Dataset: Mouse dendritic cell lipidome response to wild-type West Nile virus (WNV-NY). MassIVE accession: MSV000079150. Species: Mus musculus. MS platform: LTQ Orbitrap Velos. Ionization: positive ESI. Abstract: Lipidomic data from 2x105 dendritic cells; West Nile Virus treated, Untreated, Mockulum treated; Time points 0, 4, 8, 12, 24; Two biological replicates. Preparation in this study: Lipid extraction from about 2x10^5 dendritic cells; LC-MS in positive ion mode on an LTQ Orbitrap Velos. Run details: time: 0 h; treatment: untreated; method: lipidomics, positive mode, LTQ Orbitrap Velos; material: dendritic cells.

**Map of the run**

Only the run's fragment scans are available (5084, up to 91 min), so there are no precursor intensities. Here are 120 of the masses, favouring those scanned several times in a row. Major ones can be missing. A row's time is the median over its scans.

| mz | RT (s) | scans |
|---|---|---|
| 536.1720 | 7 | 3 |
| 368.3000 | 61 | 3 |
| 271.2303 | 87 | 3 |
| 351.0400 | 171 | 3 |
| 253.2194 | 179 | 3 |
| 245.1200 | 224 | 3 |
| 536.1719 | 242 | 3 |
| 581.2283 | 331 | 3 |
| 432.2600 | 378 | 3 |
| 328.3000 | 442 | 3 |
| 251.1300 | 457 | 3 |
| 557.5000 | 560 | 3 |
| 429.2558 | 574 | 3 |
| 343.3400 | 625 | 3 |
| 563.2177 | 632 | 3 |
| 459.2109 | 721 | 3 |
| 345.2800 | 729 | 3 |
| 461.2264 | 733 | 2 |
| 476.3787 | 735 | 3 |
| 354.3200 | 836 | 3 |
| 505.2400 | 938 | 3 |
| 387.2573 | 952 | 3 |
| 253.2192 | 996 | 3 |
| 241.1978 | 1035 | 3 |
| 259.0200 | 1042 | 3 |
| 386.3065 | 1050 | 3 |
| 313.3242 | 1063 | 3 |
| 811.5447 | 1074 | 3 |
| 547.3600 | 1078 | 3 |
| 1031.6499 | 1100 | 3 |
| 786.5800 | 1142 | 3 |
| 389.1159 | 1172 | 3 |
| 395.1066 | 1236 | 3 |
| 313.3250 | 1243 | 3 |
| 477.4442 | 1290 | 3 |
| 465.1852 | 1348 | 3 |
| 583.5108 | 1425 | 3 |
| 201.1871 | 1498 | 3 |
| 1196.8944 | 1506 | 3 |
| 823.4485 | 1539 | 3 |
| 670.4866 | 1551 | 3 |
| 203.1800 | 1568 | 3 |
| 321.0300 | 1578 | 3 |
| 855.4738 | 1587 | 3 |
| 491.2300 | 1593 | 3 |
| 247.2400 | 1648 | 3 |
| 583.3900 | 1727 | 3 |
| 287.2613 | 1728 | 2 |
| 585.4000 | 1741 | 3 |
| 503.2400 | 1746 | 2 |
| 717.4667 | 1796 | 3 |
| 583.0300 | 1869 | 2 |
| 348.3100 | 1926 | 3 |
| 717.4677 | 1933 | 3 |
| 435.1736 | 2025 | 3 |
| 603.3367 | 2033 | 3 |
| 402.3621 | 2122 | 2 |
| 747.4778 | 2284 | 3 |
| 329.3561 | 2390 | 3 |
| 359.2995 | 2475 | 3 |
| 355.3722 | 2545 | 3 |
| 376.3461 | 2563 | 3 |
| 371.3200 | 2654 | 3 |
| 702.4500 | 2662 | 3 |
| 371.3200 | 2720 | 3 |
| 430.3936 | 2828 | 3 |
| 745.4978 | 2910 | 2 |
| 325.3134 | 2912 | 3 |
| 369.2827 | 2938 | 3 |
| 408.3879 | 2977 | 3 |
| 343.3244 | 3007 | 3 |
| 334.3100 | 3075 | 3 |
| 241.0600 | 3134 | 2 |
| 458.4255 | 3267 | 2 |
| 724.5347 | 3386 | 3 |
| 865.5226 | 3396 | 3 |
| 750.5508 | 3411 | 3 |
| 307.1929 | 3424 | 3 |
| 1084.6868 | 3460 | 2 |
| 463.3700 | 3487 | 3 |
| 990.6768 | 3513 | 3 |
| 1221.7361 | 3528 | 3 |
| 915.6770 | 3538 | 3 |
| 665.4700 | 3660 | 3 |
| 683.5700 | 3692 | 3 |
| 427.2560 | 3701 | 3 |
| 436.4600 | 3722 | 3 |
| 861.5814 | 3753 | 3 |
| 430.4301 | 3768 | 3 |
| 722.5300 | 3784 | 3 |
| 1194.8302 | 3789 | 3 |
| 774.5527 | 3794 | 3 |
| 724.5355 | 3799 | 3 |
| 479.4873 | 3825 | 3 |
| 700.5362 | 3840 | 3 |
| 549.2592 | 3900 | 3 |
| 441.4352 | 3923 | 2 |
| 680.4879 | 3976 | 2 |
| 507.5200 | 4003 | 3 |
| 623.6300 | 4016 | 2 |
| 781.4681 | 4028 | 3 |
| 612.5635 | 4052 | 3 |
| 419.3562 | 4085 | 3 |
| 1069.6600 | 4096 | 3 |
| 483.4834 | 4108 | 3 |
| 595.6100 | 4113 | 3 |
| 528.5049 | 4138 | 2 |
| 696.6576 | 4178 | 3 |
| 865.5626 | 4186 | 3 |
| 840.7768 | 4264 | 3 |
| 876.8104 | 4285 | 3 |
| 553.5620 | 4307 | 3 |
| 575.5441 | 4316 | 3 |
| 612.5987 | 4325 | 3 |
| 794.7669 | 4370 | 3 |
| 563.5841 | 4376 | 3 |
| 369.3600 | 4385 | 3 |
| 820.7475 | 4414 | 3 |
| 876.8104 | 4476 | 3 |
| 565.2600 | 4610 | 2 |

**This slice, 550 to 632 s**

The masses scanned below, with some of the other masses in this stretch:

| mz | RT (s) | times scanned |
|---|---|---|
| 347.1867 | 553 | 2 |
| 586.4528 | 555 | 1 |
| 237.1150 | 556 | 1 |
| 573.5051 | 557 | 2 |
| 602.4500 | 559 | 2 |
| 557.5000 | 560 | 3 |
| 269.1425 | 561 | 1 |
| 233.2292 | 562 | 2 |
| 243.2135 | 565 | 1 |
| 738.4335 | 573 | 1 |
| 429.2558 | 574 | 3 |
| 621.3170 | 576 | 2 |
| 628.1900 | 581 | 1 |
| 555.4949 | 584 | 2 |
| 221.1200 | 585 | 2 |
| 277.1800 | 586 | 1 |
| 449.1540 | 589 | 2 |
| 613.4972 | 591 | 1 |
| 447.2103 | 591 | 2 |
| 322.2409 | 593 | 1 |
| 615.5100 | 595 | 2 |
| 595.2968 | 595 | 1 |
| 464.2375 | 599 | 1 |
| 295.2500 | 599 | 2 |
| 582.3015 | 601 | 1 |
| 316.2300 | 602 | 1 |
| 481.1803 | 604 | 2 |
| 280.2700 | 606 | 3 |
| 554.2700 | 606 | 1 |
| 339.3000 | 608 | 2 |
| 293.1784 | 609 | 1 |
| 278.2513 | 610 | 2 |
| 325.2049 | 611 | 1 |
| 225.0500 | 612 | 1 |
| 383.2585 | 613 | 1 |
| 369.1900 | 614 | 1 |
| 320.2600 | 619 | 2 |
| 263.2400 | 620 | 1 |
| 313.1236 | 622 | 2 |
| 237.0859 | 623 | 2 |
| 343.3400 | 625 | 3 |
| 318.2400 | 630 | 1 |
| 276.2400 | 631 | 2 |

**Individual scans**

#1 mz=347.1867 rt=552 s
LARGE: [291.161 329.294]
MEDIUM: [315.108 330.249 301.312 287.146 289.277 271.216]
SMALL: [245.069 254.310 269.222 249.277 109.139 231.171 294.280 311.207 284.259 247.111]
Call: Best ion formula, uncertain: C18H28NaO5+. Another ion of the same compound would help confirm this.

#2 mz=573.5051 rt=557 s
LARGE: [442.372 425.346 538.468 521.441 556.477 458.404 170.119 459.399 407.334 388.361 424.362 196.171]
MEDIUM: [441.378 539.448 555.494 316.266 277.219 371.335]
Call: Best ion formula, uncertain: C36H65N2O3+.
Peak formulas, by exact mass: 170.119: C9H16NO2+; 196.171: C12H22NO+; 277.219: C18H29O2+; 316.266: C21H34NO+; 371.335: C26H43O+; 388.361: C26H46NO+ (C10H19NO2 lost); 407.334: C24H43N2O3+ (C12H22 lost); 441.378: C30H49O2+ (C6H16N2O lost); 442.372: C29H48NO2+ (C7H17NO lost); 458.404: C30H52NO2+ (C6H13NO lost); 538.468: C36H60NO2+ (H2O + NH3 lost); 555.494: C36H63N2O2+ (H2O lost); 556.477: C36H62NO3+ (NH3 lost)

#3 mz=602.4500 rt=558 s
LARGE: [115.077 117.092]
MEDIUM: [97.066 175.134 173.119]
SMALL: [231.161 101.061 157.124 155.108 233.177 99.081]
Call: C29H64NO11+; most likely C29H60O11 as [M+NH4]+. No structure assigned.
Peak formulas, by exact mass: 97.066: C6H9O+; 101.061: C5H9O2+; 115.077: C6H11O2+; 117.092: C6H13O2+; 157.124: C9H17O2+; 173.119: C9H17O3+; 175.134: C9H19O3+; 231.161: C12H23O4+
Possible structures for C29H60O11 [M+NH4]+ (probability): 6% CC(O)COC(C)COC(C)COC(C)COC(C)COC(C)COC(C)COC(C)COC(C)COCCO (in silico); 5% CC(CO)OCC(C)OCC(C)OCC(C)OCC(C)OCC(C)OCC(C)OCC(C)OCC(C)OCCO (in silico); 4% CCOCC(O)COC(C)COC(C)COC(C)COC(C)COC(C)COC(C)COC(C)COC(C)CO; 3% CC(O)COC(C)COC(C)COC(C)COC(C)COC(C)COC(C)COC(C)COC(C)COC(C)O (in silico); 82% none of these

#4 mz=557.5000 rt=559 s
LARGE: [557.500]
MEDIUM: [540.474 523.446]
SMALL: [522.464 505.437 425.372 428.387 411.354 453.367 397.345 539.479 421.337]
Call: Mass differences fit NH3 to 540.474, H2O + NH3 to 522.464.

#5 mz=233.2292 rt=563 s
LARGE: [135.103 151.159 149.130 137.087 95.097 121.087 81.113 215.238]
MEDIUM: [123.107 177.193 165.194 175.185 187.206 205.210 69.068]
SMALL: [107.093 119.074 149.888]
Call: Composition C17H29+; not identified further. This scan alone may not settle the call. Some main peaks are unassigned, so the spectrum may be mixed.

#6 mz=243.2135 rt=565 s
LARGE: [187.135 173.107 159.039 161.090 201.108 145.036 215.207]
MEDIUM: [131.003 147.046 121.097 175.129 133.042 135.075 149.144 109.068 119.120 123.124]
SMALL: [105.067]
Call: Unknown.

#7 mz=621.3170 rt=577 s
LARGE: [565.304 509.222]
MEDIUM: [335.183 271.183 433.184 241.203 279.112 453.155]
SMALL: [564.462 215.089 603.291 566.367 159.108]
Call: Composition C33H51O7P2+; not identified further. This scan alone may not settle the call. Some main peaks are unassigned, so the spectrum may be mixed.

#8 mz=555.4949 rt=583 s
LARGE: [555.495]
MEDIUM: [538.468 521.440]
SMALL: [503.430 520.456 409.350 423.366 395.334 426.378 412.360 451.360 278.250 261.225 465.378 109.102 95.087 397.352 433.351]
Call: Mass differences fit NH3 to 538.468, H2O + NH3 to 520.456. Tentative formulas, best first: C36H63N2O2+ 0.36.

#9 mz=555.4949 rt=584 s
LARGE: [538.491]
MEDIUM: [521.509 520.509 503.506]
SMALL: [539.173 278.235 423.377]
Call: Best ion formula, uncertain: C36H63N2O2+. Another ion of the same compound would help confirm this.

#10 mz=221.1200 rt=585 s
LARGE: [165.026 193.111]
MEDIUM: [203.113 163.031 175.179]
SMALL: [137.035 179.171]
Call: Composition C13H17O3+; not identified further. This scan alone may not settle the call. Some main peaks are unassigned, so the spectrum may be mixed.

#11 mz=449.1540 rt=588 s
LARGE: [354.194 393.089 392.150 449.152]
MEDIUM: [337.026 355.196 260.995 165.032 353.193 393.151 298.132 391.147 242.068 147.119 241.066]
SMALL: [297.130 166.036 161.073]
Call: Best ion formula, uncertain: C19H31O8P2+. This scan alone may not settle the call.

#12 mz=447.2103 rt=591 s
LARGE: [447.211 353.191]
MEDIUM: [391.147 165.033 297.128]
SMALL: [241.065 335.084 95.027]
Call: Mass differences fit C4H8 to 391.147. Tentative formulas, best first: C22H31N4O4S+ 0.10.

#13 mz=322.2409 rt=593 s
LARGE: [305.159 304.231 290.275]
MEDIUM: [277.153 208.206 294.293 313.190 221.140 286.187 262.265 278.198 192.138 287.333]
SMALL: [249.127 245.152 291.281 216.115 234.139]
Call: Best ion formula, uncertain: C19H32NO3+. This scan alone may not settle the call. Some main peaks are unassigned, so the spectrum may be mixed.

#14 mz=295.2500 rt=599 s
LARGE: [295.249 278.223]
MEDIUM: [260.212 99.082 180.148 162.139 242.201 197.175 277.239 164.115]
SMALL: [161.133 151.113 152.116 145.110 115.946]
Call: Mass differences fit NH3 to 278.223, H2O to 277.239, H2O + NH3 to 260.212.

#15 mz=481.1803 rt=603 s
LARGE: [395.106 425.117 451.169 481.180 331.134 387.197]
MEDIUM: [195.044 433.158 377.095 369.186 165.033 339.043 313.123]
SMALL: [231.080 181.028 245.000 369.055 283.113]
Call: Mass differences fit CH2O to 451.169, C4H8 to 425.117.

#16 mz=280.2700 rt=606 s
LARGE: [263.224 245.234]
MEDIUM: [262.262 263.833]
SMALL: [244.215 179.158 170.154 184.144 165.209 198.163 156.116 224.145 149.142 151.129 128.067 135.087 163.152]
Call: Mass differences fit H2O to 262.262, H2O + NH3 to 245.234.

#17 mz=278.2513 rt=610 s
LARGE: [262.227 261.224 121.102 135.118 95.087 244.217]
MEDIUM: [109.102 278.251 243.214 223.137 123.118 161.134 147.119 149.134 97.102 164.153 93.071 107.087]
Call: Best ion formula, uncertain: C18H32NO+. Another ion of the same compound would help confirm this.
Peak formulas, by exact mass: 93.071: C7H9+ (C11H23NO lost); 95.087: C7H11+ (C11H21NO lost); 97.102: C7H13+ (C11H19NO lost); 107.087: C8H11+ (C10H21NO lost); 109.102: C8H13+ (C10H19NO lost); 121.102: C9H13+ (C9H19NO lost); 123.118: C9H15+ (C9H17NO lost); 135.118: C10H15+ (C8H17NO lost); 147.119: C11H15+ (C7H17NO lost); 149.134: C11H17+ (C7H15NO lost); 161.134: C12H17+ (C6H15NO lost); 243.214: C18H27+ (H2O + NH3 lost); 261.224: C18H29O+ (NH3 lost); 278.251: C18H32NO+ precursor

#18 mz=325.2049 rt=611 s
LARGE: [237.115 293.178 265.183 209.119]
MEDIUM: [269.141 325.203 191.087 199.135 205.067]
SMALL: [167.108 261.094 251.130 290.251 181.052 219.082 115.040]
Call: C18H29O5+; most likely C18H28O5 as [M+H]+. No structure assigned.
Peak formulas, by exact mass: 167.108: C10H15O2+ (C8H14O3 lost); 199.135: C11H19O3+ (C7H10O2 lost); 209.119: C12H17O3+ (C6H12O2 lost); 237.115: C13H17O4+ (C5H12O lost); 265.183: C16H25O3+ (C2H4O2 lost); 269.141: C14H21O5+ (C4H8 lost); 293.178: C17H25O4+ (CH4O lost); 325.203: C18H29O5+ precursor

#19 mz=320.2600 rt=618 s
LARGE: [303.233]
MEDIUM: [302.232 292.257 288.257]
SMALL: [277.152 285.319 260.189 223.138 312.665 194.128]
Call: Best ion formula, uncertain: C20H34NO2+.
Peak formulas, by exact mass: 303.233: C20H31O2+ (NH3 lost)

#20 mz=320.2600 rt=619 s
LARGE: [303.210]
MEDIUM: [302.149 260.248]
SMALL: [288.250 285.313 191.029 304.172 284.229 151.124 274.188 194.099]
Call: Best ion formula, uncertain: C20H34NO2+. This scan alone may not settle the call. Some main peaks are unassigned, so the spectrum may be mixed.

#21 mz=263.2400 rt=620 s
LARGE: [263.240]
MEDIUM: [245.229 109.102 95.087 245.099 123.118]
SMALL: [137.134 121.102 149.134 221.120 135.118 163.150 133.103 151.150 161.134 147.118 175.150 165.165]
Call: C18H31O+; most likely C18H32O2 as [M+H-H2O]+. No structure assigned. Class: Fatty Acyls.
Peak formulas, by exact mass: 95.087: C7H11+ (C11H20O lost); 109.102: C8H13+ (C10H18O lost); 121.102: C9H13+ (C9H18O lost); 123.118: C9H15+ (C9H16O lost); 133.103: C10H13+ (C8H18O lost); 135.118: C10H15+ (C8H16O lost); 137.134: C10H17+ (C8H14O lost); 147.118: C11H15+ (C7H16O lost); 149.134: C11H17+ (C7H14O lost); 151.150: C11H19+ (C7H12O lost); 161.134: C12H17+ (C6H14O lost); 163.150: C12H19+ (C6H12O lost); 165.165: C12H21+ (C6H10O lost); 175.150: C13H19+ (C5H12O lost); 245.229: C18H29+ (H2O lost); 263.240: C18H31O+ precursor

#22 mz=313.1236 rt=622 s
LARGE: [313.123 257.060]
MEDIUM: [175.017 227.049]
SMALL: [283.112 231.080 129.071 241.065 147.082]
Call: Mass differences fit C4H8 to 257.060. Tentative formulas, best first: C15H22O5P+ 0.23; C14H21N2O4S+ 0.09.

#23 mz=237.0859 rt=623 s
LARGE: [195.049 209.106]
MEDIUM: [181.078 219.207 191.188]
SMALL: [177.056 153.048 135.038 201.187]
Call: Probably not a sample metabolite as such: calcium adduct ion, CaC8H21O3S+. This scan alone may not settle the call.

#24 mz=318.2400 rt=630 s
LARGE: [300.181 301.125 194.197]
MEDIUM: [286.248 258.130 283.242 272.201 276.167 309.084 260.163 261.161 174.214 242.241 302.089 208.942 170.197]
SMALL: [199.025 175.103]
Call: Best ion formula, uncertain: C18H33NNaO2+. Another ion of the same compound would help confirm this. Some main peaks are unassigned, so the spectrum may be mixed.

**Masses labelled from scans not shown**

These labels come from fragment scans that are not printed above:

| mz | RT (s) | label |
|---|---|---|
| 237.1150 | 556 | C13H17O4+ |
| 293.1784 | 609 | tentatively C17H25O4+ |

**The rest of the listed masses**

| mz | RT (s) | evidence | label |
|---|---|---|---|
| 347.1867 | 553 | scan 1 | tentatively C18H28NaO5+ |
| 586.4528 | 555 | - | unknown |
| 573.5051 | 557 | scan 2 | tentatively C36H65N2O3+ |
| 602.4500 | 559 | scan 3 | probably C29H60O11 [M+NH4]+ |
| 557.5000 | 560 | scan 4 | unknown |
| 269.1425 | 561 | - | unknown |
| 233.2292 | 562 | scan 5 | probably C17H29+ (the spectrum may be mixed) |
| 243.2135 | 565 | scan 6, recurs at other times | unknown (perhaps background, or a peak's tail) |
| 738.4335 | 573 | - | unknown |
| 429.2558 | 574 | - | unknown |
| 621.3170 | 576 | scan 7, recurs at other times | probably C33H51O7P2+ (the spectrum may be mixed) (perhaps background, or a peak's tail) |
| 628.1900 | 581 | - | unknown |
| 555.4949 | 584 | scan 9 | tentatively C36H63N2O2+ |
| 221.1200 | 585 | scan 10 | probably C13H17O3+ (the spectrum may be mixed) |
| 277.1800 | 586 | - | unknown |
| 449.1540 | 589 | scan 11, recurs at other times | tentatively C19H31O8P2+ (perhaps background, or a peak's tail) |
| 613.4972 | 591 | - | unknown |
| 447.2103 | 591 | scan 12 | unknown |
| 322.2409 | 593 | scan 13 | tentatively C19H32NO3+ (the spectrum may be mixed) |
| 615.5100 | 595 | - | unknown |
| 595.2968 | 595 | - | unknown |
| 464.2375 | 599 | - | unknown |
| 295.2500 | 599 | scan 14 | unknown |
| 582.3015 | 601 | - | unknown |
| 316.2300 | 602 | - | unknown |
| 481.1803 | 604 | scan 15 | unknown |
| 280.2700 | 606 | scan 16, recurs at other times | unknown (perhaps background, or a peak's tail) |
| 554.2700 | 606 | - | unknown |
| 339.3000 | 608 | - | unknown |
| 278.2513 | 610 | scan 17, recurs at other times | tentatively C18H32NO+ (perhaps background, or a peak's tail) |
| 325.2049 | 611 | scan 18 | probably C18H28O5 [M+H]+ |
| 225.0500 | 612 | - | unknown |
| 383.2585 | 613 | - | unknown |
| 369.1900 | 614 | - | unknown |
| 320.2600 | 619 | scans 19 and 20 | tentatively C20H34NO2+ |
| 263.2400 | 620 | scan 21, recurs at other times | probably C18H32O2 [M+H-H2O]+ (perhaps background, or a peak's tail) |
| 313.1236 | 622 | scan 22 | unknown |
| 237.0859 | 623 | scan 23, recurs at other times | probably a calcium adduct ion (perhaps background, or a peak's tail) |
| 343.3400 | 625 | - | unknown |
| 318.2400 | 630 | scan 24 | tentatively C18H33NNaO2+ (the spectrum may be mixed) |
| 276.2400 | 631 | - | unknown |